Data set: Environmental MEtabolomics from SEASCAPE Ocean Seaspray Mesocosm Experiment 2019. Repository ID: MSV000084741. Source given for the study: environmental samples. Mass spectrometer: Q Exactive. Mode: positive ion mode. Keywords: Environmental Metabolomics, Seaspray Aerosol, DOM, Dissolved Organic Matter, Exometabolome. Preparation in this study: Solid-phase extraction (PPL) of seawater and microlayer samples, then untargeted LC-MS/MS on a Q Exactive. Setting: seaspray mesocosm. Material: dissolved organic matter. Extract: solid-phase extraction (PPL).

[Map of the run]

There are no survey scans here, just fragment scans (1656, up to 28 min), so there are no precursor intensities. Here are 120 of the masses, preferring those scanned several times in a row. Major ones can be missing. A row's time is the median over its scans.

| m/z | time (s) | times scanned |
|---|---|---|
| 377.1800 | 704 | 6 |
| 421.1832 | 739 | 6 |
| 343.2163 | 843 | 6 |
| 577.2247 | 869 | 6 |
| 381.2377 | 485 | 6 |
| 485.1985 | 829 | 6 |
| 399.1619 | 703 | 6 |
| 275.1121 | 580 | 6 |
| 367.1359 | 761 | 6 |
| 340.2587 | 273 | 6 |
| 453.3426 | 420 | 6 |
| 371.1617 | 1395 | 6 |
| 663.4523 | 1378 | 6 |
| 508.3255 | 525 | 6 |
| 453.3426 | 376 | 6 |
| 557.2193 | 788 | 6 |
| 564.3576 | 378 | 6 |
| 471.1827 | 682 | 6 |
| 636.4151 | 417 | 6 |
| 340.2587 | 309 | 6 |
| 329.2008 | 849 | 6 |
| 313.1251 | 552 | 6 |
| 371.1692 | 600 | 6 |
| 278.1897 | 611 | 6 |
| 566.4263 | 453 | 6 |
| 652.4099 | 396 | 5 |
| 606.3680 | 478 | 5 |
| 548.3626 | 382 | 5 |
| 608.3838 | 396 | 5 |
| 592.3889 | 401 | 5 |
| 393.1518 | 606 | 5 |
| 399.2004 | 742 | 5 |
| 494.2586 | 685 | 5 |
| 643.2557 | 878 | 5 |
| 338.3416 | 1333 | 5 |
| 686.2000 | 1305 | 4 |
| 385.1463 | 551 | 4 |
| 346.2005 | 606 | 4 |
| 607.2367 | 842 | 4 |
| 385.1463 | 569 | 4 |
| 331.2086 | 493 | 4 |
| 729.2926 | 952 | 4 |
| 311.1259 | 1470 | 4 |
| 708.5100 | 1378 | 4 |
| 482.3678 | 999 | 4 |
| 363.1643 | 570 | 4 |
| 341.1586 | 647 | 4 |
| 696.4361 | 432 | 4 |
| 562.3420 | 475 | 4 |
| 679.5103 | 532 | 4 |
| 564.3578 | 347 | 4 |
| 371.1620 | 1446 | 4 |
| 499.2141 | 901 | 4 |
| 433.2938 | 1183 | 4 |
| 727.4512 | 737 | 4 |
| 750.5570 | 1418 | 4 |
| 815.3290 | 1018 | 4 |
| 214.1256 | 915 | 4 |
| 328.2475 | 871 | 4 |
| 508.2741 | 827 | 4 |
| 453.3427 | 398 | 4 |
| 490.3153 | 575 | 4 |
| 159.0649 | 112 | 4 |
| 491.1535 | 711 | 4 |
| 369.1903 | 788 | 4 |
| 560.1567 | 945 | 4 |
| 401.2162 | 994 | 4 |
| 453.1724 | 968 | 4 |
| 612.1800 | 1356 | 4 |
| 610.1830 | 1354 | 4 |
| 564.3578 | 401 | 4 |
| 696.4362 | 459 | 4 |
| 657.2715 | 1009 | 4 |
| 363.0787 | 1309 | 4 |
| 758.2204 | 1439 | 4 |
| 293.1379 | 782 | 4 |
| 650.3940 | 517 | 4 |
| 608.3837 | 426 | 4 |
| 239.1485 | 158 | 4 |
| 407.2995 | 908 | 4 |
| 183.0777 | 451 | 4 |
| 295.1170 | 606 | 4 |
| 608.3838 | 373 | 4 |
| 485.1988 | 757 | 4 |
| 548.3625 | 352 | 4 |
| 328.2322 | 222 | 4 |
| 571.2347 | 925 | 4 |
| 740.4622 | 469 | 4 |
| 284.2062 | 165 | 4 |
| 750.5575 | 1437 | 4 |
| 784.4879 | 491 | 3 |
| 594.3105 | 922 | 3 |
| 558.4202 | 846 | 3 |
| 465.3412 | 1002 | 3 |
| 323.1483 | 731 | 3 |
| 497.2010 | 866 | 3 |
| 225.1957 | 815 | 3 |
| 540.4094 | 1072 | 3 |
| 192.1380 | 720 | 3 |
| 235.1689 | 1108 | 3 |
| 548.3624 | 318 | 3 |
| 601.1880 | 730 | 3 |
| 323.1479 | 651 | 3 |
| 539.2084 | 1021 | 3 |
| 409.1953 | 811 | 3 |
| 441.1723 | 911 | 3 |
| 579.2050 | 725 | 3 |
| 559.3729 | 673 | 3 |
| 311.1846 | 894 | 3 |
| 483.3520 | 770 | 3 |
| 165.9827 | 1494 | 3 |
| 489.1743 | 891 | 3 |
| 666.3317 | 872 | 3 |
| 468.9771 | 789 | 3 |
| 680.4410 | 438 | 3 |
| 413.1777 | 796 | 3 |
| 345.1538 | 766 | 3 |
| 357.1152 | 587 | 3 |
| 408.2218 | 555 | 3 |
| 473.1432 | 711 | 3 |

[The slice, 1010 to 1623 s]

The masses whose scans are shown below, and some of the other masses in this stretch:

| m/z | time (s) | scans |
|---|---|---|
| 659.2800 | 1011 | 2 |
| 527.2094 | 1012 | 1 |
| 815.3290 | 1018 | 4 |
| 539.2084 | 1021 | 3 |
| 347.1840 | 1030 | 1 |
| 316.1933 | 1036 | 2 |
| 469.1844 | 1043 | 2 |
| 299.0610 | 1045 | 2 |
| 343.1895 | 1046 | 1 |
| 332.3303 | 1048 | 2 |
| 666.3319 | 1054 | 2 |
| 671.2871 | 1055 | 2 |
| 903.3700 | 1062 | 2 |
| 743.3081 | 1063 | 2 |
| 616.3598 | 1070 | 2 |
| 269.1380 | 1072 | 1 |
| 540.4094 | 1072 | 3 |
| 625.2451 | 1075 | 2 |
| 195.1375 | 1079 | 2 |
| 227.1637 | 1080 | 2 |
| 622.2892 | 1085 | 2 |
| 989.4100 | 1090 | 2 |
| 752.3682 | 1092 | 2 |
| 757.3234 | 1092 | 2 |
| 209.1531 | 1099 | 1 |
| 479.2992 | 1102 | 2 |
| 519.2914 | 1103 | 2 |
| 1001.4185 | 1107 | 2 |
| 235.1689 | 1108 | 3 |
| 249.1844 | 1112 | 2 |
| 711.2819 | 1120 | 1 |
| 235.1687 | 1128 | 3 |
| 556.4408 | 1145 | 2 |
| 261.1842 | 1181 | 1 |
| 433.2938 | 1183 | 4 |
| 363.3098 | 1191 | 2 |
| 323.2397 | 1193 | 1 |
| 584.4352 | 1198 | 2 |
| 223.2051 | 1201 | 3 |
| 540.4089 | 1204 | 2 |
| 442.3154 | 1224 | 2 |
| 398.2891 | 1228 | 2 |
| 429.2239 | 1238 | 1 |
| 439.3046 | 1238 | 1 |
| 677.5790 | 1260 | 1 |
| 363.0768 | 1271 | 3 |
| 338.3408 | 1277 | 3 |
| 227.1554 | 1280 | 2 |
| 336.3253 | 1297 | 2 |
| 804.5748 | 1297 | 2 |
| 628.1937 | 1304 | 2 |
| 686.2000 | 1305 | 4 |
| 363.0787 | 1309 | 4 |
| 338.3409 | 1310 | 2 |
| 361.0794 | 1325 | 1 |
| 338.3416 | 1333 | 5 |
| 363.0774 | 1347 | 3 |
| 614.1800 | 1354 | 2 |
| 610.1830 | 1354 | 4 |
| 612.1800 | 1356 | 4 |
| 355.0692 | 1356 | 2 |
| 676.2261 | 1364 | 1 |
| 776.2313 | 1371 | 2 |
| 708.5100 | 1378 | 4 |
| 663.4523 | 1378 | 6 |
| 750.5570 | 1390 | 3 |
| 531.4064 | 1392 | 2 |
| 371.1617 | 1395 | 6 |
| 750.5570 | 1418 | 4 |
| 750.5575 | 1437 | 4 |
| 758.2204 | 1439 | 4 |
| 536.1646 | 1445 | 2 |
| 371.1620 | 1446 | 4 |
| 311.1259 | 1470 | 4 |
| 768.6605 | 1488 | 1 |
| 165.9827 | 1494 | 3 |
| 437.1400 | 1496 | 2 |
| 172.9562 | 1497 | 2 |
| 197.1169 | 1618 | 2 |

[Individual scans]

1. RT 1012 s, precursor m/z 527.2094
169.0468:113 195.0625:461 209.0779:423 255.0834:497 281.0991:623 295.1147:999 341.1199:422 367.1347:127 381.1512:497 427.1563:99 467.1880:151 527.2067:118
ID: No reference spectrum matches. Ranked ion formulas (unconfirmed): C23H36NaO12+ 0.68. The first would be C23H36O12 as [M+Na]+. If C23H36NaO12+: fragments: 467.1880 C21H32NaO10+, 427.1563 C18H28NaO10+, 381.1512 C17H26NaO8+, 367.1347 C16H24NaO8+, 341.1199 C14H22NaO8+, 295.1147 C13H20NaO6+, 281.0991 C12H18NaO6+, 255.0834 C10H16NaO6+, 209.0779 C9H14NaO4+, 195.0625 C8H12NaO4+, 169.0468 C6H10NaO4+. Mass differences fit C2H4O2 to 467.1880, C6H10O4 to 381.1512.

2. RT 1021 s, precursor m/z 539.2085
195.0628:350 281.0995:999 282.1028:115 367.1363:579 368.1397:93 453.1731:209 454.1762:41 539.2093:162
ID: Composition C24H36NaO12+; not identified further. Estimated probability 1.00.
Peak assignments:
  195.0628 C8H12NaO4+
  281.0995 C12H18NaO6+
  367.1363 C16H24NaO8+
  539.2093 C24H36NaO12+ precursor

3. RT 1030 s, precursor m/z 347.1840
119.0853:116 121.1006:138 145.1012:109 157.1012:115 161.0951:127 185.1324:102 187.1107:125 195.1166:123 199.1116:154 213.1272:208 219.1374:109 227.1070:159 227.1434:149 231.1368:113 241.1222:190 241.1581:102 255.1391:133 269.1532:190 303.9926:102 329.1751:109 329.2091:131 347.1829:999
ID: Composition C20H27O5+; not identified further. Estimated probability 0.99.
Peak assignments:
  119.0853 C9H11+
  121.1006 C9H13+
  145.1012 C11H13+
  157.1012 C12H13+
  161.0951 C11H13O+
  185.1324 C14H17+
  187.1107 C13H15O+
  195.1166 C15H15+
  199.1116 C14H15O+
  213.1272 C15H17O+
  219.1374 C14H19O2+
  227.1070 C15H15O2+
  227.1434 C16H19O+
  231.1368 C15H19O2+
  241.1222 C16H17O2+
  241.1581 C17H21O+
  269.1532 C18H21O2+ (C2H6O3 lost)
  347.1829 C20H27O5+ precursor

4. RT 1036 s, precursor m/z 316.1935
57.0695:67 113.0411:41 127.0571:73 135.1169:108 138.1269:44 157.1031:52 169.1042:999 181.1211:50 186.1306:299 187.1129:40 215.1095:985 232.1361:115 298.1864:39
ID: Likely formula C16H29NO3S ([M+H]+, ion C16H30NO3S+). Estimated probability 0.92.
Peak assignments:
  57.0695 C4H9+
  113.0411 C6H9S+
  127.0571 C7H11S+
  135.1169 C10H15+
  138.1269 C9H16N+
  169.1042 C10H17S+
  181.1211 C11H17O2+
  186.1306 C10H20NS+
  215.1095 C11H19O2S+
  232.1361 C11H22NO2S+ (C5H8O lost)

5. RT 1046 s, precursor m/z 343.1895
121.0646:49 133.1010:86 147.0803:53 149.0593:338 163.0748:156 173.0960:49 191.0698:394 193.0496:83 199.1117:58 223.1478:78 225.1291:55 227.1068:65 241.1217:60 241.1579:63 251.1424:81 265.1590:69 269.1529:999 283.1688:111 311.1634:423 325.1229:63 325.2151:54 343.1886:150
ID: Composition C21H27O4+; not identified further. Estimated probability 0.99.
Peak assignments:
  121.0646 C8H9O+
  133.1010 C10H13+
  147.0803 C10H11O+
  149.0593 C9H9O2+
  163.0748 C10H11O2+
  173.0960 C12H13O+
  191.0698 C11H11O3+
  193.0496 C10H9O4+
  199.1117 C14H15O+
  223.1478 C17H19+
  227.1068 C15H15O2+
  241.1217 C16H17O2+
  241.1579 C17H21O+
  251.1424 C18H19O+ (C3H8O3 lost)
  265.1590 C19H21O+ (C2H6O3 lost)
  269.1529 C18H21O2+ (C3H6O2 lost)
  283.1688 C19H23O2+ (C2H4O2 lost)
  311.1634 C20H23O3+ (CH4O lost)
  343.1886 C21H27O4+ precursor

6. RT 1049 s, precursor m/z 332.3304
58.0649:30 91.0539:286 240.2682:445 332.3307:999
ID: Composition C23H42N+; not identified further. Estimated probability 1.00. Likely class: Benzene and substituted derivatives.
Peak assignments:
  58.0649 C3H8N+
  91.0539 C7H7+
  240.2682 C16H34N+ (C7H8 lost)
  332.3307 C23H42N+ precursor

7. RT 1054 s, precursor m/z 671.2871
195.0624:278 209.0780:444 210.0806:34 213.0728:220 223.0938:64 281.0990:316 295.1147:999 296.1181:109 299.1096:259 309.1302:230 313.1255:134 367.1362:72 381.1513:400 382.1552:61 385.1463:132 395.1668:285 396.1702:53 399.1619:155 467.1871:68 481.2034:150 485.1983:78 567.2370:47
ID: Likely formula C30H48O15 ([M+Na]+, ion C30H48NaO15+). Estimated probability 0.97. Likely class: Carboxylic acids and derivatives.
Peak assignments:
  195.0624 C8H12NaO4+
  209.0780 C9H14NaO4+
  213.0728 C8H14NaO5+
  223.0938 C10H16NaO4+
  281.0990 C12H18NaO6+
  295.1147 C13H20NaO6+
  299.1096 C12H20NaO7+
  309.1302 C14H22NaO6+
  313.1255 C13H22NaO7+
  367.1362 C16H24NaO8+
  381.1513 C17H26NaO8+
  385.1463 C16H26NaO9+
  395.1668 C18H28NaO8+
  399.1619 C17H28NaO9+
  467.1871 C21H32NaO10+
  481.2034 C22H34NaO10+
  485.1983 C21H34NaO11+

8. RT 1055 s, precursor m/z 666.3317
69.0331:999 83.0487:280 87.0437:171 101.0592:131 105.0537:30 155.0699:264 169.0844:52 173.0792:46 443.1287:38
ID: Elutes with scan 7, and together they fit one molecule, C30H48O15, as [M+Na]+ there and [M+NH4]+ here. The ion is then C30H52NO15+.
Peak assignments:
  69.0331 C4H5O+
  83.0487 C5H7O+
  87.0437 C4H7O2+
  101.0592 C5H9O2+
  155.0699 C8H11O3+

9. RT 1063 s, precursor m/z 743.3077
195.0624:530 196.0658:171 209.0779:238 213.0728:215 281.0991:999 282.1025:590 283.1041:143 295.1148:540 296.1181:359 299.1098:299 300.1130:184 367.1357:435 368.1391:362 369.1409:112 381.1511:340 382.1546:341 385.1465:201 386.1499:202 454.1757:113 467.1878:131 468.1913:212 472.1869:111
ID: Likely formula C33H52O17 ([M+Na]+, ion C33H52NaO17+). Estimated probability 0.92. Likely class: Carboxylic acids and derivatives.
Ranked candidates for C33H52O17 [M+Na]+:
  COC(=O)CC(C)OC(=O)CC(C)OC(=O)CC(C)OC(=O)CC(C)OC(=O)CC(C)OC(=O)CC(C)OC(=O)CC(C)OC(=O)CC(C)O (in silico) (16%)
  other (84%)
Peak assignments:
  195.0624 C8H12NaO4+
  209.0779 C9H14NaO4+
  213.0728 C8H14NaO5+
  281.0991 C12H18NaO6+
  282.1025 C21H14O+•
  295.1148 C13H20NaO6+
  296.1181 C22H16O+•
  299.1098 C12H20NaO7+
  300.1130 C21H16O2+•
  367.1357 C16H24NaO8+
  368.1391 C25H20O3+•
  381.1511 C17H26NaO8+
  382.1546 C26H22O3+•
  385.1465 C16H26NaO9+
  386.1499 C25H22O4+•
  467.1878 C21H32NaO10+

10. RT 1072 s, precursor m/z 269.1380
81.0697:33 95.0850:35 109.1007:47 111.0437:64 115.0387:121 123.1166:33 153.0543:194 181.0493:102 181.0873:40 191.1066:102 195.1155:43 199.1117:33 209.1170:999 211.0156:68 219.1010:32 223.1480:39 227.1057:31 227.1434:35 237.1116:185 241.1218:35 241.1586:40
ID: Likely formula C14H20O5 ([M+H]+, ion C14H21O5+). Estimated probability 0.95.
Ranked candidates for C14H20O5 [M+H]+:
  methyl 5-(4,4-dimethyl-2,6-dioxocyclohexyl)-5-oxopentanoate, COC(=O)CCCC(=O)C1C(=O)CC(C)(C)CC1=O (17%)
  COC(=O)CC1CCOC(=O)C12CC(C)(C)CC2=O (12%)
  COC(=O)CCC(O)=C1C(=O)CC(C)(C)C(C)C1=O (in silico) (4%)
  other (67%)
Peak assignments:
  109.1007 C8H13+
  111.0437 C6H7O2+
  115.0387 C5H7O3+
  153.0543 C8H9O3+
  181.0493 C9H9O4+ (C5H12O lost)
  191.1066 C12H15O2+ (C2H6O3 lost)
  209.1170 C12H17O3+ (C2H4O2 lost)
  237.1116 C13H17O4+ (CH4O lost)

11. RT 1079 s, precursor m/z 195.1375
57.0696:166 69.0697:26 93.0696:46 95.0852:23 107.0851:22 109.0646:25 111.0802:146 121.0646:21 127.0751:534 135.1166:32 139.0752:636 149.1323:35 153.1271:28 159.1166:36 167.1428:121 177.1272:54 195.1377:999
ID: Composition C12H19O2+; not identified further. Estimated probability 1.00.
Peak assignments:
  57.0696 C4H9+
  69.0697 C5H9+
  93.0696 C7H9+
  111.0802 C7H11O+ (C5H8O lost)
  127.0751 C7H11O2+ (C5H8 lost)
  135.1166 C10H15+ (C2H4O2 lost)
  139.0752 C8H11O2+ (C4H8 lost)
  149.1323 C11H17+ (CH2O2 lost)
  153.1271 C10H17O+ (C2H2O lost)
  159.1166 C12H15+ (2 H2O lost)
  167.1428 C11H19O+ (CO lost)
  177.1272 C12H17O+ (H2O lost)
  195.1377 C12H19O2+ precursor

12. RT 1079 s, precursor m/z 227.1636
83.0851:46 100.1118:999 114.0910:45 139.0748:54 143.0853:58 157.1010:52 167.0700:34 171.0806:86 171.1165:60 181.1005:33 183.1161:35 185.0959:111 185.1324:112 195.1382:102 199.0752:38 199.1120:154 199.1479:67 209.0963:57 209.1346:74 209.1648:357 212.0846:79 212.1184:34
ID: Tentative composition C13H23O3+. The call may need more than this one scan.

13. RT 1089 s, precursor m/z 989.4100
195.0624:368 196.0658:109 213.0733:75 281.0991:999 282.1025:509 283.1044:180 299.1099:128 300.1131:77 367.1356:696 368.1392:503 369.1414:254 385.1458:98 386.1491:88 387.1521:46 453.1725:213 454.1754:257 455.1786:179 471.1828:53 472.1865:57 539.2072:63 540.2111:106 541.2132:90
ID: Tentative composition C44H68NaO23+. What was isolated is the M+2 isotope of that ion. Estimated probability 0.73.

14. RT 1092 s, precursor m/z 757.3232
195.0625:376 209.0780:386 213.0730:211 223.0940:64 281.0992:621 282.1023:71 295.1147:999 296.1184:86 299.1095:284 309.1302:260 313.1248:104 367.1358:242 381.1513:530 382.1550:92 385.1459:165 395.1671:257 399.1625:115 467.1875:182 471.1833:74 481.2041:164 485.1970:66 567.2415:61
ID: Likely formula C34H54O17 ([M+Na]+, ion C34H54NaO17+). Estimated probability 0.93. Likely class: Carboxylic acids and derivatives.
Peak assignments:
  195.0625 C8H12NaO4+
  209.0780 C9H14NaO4+
  213.0730 C8H14NaO5+
  223.0940 C10H16NaO4+
  281.0992 C12H18NaO6+
  295.1147 C13H20NaO6+
  299.1095 C12H20NaO7+
  309.1302 C14H22NaO6+
  313.1248 C13H22NaO7+
  367.1358 C16H24NaO8+
  381.1513 C17H26NaO8+
  385.1459 C16H26NaO9+
  395.1671 C18H28NaO8+
  399.1625 C17H28NaO9+
  467.1875 C21H32NaO10+
  485.1970 C21H34NaO11+

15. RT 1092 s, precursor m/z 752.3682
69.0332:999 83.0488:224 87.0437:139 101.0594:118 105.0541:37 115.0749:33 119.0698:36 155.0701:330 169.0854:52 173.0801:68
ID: Elutes with scan 14, and together they fit one molecule, C34H54O17, as [M+Na]+ there and [M+NH4]+ here. The ion is then C34H58NO17+.
Ranked candidates for C34H54O17 [M+NH4]+:
  CCOC(=O)CC(C)OC(=O)CC(C)OC(=O)CC(C)OC(=O)CC(C)OC(=O)CC(C)OC(=O)CC(C)OC(=O)CC(C)OC(=O)CC(C)O (in silico) (21%)
  other (79%)
Peak assignments:
  69.0332 C4H5O+
  83.0488 C5H7O+
  87.0437 C4H7O2+
  101.0594 C5H9O2+
  155.0701 C8H11O3+
  169.0854 C9H13O3+
  173.0801 C8H13O4+

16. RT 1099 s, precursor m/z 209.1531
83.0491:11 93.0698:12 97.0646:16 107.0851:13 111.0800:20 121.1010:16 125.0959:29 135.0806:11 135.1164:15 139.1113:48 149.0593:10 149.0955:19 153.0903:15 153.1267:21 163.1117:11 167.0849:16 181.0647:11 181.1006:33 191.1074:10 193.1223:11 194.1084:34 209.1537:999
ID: Composition C13H21O2+; not identified further. Estimated probability 0.99.
Peak assignments:
  83.0491 C5H7O+
  93.0698 C7H9+
  97.0646 C6H9O+
  107.0851 C8H11+
  111.0800 C7H11O+ (C6H10O lost)
  121.1010 C9H13+ (C4H8O2 lost)
  125.0959 C8H13O+ (C5H8O lost)
  135.0806 C9H11O+ (C4H10O lost)
  135.1164 C10H15+ (C3H6O2 lost)
  139.1113 C9H15O+ (C4H6O lost)
  149.0955 C10H13O+ (C3H8O lost)
  153.0903 C9H13O2+ (C4H8 lost)
  153.1267 C10H17O+ (C3H4O lost)
  163.1117 C11H15O+ (C2H6O lost)
  193.1223 C12H17O2+ (CH4 lost)
  209.1537 C13H21O2+ precursor

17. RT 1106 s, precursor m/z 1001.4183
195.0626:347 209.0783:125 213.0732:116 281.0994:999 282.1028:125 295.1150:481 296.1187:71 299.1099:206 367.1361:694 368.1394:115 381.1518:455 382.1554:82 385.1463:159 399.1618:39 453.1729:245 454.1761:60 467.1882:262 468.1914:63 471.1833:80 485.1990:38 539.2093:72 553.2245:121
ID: Tentative composition C45H70NaO23+. Estimated probability 0.51.
Peak assignments:
  195.0626 C8H12NaO4+
  209.0783 C9H14NaO4+
  213.0732 C8H14NaO5+
  281.0994 C12H18NaO6+
  295.1150 C13H20NaO6+
  299.1099 C12H20NaO7+
  367.1361 C16H24NaO8+
  381.1518 C17H26NaO8+
  385.1463 C16H26NaO9+
  467.1882 C21H32NaO10+
  471.1833 C20H32NaO11+
  553.2245 C25H38NaO12+

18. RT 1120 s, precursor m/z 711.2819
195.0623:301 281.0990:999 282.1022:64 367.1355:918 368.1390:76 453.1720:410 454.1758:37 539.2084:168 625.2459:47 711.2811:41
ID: Composition C32H48NaO16+; not identified further. Estimated probability 0.99.
Peak assignments:
  195.0623 C8H12NaO4+
  281.0990 C12H18NaO6+
  367.1355 C16H24NaO8+
  453.1720 C20H30NaO10+
  539.2084 C24H36NaO12+
  711.2811 C32H48NaO16+ precursor

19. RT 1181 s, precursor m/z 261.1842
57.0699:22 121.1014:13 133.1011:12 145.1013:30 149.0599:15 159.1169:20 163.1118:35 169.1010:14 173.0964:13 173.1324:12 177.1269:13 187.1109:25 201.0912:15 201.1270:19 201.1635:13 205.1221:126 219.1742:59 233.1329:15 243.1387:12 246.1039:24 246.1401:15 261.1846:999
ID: Likely formula C17H24O2 ([M+H]+, ion C17H25O2+). Estimated probability 0.73.
Peak assignments:
  57.0699 C4H9+
  121.1014 C9H13+
  133.1011 C10H13+
  145.1013 C11H13+
  149.0599 C9H9O2+
  159.1169 C12H15+
  163.1118 C11H15O+ (C6H10O lost)
  173.0964 C12H13O+ (C5H12O lost)
  173.1324 C13H17+ (C4H8O2 lost)
  177.1269 C12H17O+ (C5H8O lost)
  187.1109 C13H15O+ (C4H10O lost)
  201.1270 C14H17O+ (C3H8O lost)
  201.1635 C15H21+ (C2H4O2 lost)
  205.1221 C13H17O2+ (C4H8 lost)
  219.1742 C15H23O+ (C2H2O lost)
  261.1846 C17H25O2+ precursor

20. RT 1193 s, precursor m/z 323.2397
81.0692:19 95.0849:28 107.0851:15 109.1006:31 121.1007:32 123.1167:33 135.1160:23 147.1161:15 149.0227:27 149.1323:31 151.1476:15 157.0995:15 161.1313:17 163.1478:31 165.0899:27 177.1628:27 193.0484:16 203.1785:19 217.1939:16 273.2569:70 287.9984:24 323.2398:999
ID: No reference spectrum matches. Ranked ion formulas (unconfirmed): C20H35OS+ 0.31. Small ions: 163.1478 C12H19+, 151.1476 C11H19+, 149.1323 C11H17+, 147.1161 C11H15+, 135.1160 C10H15+, 123.1167 C9H15+, 121.1007 C9H13+, 109.1006 C8H13+, 107.0851 C8H11+, 95.0849 C7H11+, 81.0692 C6H9+.

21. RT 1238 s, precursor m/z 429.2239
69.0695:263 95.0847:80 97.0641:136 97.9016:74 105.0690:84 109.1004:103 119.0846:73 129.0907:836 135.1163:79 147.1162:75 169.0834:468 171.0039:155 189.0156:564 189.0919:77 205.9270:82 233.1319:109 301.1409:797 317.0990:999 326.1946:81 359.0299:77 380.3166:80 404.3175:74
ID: Likely formula C23H34O6 ([M+Na]+, ion C23H34NaO6+). Estimated probability 0.96.
Peak assignments:
  69.0695 C5H9+
  95.0847 C7H11+
  97.0641 C6H9O+
  105.0690 C8H9+
  109.1004 C8H13+
  119.0846 C9H11+
  129.0907 C7H13O2+
  135.1163 C10H15+
  147.1162 C11H15+
  169.0834 C7H14NaO3+
  189.0156 C8H6NaO4+
  233.1319 C18H17+
  301.1409 C16H22NaO4+
  317.0990 C15H18NaO6+

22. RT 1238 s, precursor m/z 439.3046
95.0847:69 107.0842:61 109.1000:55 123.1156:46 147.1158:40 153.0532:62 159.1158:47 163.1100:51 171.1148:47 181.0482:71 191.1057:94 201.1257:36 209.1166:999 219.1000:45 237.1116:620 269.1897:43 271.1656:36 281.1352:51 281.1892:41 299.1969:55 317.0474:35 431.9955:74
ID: Tentative composition C25H43O6+. Estimated probability 0.79.
Ranked candidates for C25H42O6 [M+H]+:
  Herboxidiene, COC(C(C)O)C(C)C1OC1(C)CC(C)C=CC=C(C)C1OC(CC(=O)O)CCC1C (15%)
  other (85%)
Peak assignments:
  95.0847 C7H11+
  109.1000 C8H13+
  123.1156 C9H15+
  147.1158 C11H15+
  159.1158 C12H15+
  181.0482 C9H9O4+
  191.1057 C12H15O2+
  209.1166 C12H17O3+
  237.1116 C13H17O4+

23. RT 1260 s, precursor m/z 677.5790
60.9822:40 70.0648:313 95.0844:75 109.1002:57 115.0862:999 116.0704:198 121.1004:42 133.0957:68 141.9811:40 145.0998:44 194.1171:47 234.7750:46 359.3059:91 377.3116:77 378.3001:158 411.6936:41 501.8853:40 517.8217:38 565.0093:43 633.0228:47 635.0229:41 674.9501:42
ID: Tentative composition C41H77N2O5+. A better scan would help confirm this. Estimated probability 0.66.
Peak assignments:
  70.0648 C4H8N+
  95.0844 C7H11+
  109.1002 C8H13+
  115.0862 C5H11N2O+
  116.0704 C5H10NO2+
  121.1004 C9H13+
  145.0998 C11H13+
  194.1171 C11H16NO2+
  359.3059 C23H39N2O+
  378.3001 C23H40NO3+

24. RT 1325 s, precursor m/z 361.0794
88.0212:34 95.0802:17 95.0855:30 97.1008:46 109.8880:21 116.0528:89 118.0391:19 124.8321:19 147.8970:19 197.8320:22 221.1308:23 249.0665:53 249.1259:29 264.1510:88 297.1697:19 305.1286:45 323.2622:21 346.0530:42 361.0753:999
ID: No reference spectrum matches. Formula: undetermined. Small ions: 118.0391 C6H4N3+, 97.1008 C7H13+, 95.0855 C7H11+.

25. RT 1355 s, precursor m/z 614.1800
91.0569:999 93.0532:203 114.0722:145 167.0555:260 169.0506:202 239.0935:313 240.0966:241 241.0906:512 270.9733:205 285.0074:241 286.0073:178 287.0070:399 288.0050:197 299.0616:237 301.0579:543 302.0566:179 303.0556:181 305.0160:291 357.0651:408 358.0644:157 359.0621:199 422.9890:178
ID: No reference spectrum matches. Formula: undetermined. Small ions: 169.0506 C9H5N4+, 167.0555 C6H7N4O2+.

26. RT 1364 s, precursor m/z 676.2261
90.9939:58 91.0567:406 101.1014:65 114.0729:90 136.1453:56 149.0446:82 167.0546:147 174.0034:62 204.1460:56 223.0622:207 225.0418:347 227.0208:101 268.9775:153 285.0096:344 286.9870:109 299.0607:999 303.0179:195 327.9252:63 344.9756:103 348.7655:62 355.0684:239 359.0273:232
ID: Likely siloxane background ion. Estimated probability 0.95.

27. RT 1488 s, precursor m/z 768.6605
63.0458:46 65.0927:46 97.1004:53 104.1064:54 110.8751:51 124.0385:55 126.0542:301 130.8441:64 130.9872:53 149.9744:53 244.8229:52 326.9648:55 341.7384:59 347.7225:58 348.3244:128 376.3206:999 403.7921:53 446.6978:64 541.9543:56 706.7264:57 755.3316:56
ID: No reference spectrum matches. Formula: undetermined. Small ions: 126.0542 C6H8NO2+, 104.1064 C5H14NO+, 97.1004 C7H13+.

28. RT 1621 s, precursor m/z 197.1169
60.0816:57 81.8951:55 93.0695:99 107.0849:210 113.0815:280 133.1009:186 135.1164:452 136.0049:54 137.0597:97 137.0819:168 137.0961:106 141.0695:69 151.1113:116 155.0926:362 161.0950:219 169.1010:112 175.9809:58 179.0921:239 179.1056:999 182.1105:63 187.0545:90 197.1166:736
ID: [M+H]+ of C11H16O3; best candidate, uncertain: Loliolide, CC1(C)CC(O)CC2(C)OC(=O)C=C12. Estimated probability 0.59.
Ranked candidates for C11H16O3 [M+H]+:
  Loliolide, CC1(C)CC(O)CC2(C)OC(=O)C=C12 (59%)
  other (41%)
Peak assignments:
  93.0695 C7H9+
  107.0849 C8H11+ (C3H6O3 lost)
  133.1009 C10H13+ (CH2O2 + H2O lost)
  135.1164 C10H15+ (CH2O3 lost)
  137.0597 C8H9O2+ (C3H8O lost)
  137.0961 C9H13O+ (C2H4O2 lost)
  151.1113 C10H15O+ (CH2O2 lost)
  161.0950 C11H13O+ (2 H2O lost)
  179.1056 C11H15O2+ (H2O lost)
  197.1166 C11H17O3+ precursor

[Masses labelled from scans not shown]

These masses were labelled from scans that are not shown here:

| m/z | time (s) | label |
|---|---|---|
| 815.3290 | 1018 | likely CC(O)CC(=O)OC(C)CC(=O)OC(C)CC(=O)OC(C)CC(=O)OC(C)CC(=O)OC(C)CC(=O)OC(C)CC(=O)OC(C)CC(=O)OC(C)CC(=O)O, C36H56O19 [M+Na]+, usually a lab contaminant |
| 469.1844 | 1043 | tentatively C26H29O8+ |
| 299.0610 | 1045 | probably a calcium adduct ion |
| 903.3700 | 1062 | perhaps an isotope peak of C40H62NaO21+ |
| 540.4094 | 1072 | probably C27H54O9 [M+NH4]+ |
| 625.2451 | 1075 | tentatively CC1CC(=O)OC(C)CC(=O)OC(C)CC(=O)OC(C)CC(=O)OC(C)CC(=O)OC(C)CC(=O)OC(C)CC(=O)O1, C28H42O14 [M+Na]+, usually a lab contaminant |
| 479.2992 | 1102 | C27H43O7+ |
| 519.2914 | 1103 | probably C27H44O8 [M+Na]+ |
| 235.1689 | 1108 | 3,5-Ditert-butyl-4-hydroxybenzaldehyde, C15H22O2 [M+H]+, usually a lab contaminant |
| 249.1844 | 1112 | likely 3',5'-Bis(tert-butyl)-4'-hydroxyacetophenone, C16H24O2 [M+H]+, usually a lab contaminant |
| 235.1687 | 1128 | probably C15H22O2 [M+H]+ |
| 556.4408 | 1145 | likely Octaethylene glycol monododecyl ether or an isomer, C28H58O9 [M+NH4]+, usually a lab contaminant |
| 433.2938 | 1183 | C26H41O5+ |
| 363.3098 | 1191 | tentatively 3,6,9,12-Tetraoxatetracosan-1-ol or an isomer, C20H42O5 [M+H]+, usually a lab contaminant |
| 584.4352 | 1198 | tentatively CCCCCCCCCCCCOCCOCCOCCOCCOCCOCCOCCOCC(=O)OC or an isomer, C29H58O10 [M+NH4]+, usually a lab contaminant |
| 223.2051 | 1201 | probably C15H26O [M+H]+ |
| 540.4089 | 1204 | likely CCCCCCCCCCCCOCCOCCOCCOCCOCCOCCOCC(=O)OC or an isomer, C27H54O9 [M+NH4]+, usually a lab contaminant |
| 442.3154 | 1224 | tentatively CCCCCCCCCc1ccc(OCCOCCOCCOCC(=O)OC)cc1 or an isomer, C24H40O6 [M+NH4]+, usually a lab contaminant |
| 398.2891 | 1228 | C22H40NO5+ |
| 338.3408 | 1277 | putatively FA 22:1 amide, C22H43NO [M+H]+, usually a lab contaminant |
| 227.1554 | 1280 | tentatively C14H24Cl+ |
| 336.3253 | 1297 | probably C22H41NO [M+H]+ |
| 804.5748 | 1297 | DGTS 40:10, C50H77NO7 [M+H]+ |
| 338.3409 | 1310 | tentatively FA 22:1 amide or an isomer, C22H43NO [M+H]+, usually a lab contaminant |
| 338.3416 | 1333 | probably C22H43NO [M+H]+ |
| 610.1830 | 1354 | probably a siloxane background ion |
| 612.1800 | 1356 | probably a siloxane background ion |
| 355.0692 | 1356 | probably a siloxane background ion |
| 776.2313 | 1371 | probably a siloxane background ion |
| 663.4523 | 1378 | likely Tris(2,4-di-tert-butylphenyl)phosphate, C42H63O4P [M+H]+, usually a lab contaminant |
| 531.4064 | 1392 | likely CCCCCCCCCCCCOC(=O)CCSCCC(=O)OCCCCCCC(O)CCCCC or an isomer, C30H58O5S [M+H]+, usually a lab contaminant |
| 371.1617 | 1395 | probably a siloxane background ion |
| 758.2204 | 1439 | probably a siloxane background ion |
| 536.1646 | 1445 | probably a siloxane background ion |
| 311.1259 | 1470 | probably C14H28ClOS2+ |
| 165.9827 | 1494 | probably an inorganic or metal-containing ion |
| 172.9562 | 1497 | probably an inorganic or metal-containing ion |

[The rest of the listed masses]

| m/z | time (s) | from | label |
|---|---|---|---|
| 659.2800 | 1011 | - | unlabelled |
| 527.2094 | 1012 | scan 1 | unlabelled |
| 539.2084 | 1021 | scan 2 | C24H36NaO12+ |
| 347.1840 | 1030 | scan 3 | C20H27O5+ |
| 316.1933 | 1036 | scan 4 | probably C16H29NO3S [M+H]+ |
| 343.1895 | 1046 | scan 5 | C21H27O4+ |
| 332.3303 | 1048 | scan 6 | C23H42N+ |
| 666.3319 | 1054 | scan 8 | probably C30H48O15 [M+NH4]+ |
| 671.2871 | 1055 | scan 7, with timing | probably [M+Na]+ of the molecule that gives 666.3319 (C30H48O15) |
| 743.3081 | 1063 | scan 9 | probably C33H52O17 [M+Na]+ |
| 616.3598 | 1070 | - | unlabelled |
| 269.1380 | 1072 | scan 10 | probably C14H20O5 [M+H]+ |
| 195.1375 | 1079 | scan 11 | C12H19O2+ |
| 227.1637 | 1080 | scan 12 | tentatively C13H23O3+ |
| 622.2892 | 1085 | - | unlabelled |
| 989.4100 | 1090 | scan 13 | perhaps an isotope peak of C44H68NaO23+ |
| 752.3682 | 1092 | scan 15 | probably C34H54O17 [M+NH4]+ |
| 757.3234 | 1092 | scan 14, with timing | probably [M+Na]+ of the molecule that gives 752.3682 (C34H54O17) |
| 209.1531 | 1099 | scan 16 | C13H21O2+ |
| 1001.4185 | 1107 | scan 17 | tentatively C45H70NaO23+ |
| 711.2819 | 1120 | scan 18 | C32H48NaO16+ |
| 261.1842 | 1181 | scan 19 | probably C17H24O2 [M+H]+ |
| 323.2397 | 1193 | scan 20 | unlabelled |
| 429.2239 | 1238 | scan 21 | probably C23H34O6 [M+Na]+ |
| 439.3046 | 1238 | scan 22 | tentatively C25H43O6+ |
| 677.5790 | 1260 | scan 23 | tentatively C41H77N2O5+ |
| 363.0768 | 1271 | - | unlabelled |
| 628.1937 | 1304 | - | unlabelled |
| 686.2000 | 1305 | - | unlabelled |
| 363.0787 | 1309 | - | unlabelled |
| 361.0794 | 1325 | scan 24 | unlabelled |
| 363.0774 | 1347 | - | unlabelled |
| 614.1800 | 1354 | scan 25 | unlabelled |
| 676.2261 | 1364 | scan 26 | probably a siloxane background ion |
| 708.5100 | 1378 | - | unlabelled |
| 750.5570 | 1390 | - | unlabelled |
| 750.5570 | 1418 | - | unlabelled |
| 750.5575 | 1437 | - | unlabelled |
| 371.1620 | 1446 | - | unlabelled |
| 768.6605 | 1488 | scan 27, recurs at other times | unlabelled (perhaps background, or a peak's tail) |
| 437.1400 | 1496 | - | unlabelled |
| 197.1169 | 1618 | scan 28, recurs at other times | tentatively Loliolide, C11H16O3 [M+H]+ (perhaps background, or a peak's tail) |

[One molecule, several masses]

- At 1054 s, 2 masses probably come from one molecule, C30H48O15: 666.3319 [M+NH4]+ and 671.2871 [M+Na]+.
- At 1092 s, 2 masses probably come from one molecule, C34H54O17: 752.3682 [M+NH4]+ and 757.3234 [M+Na]+.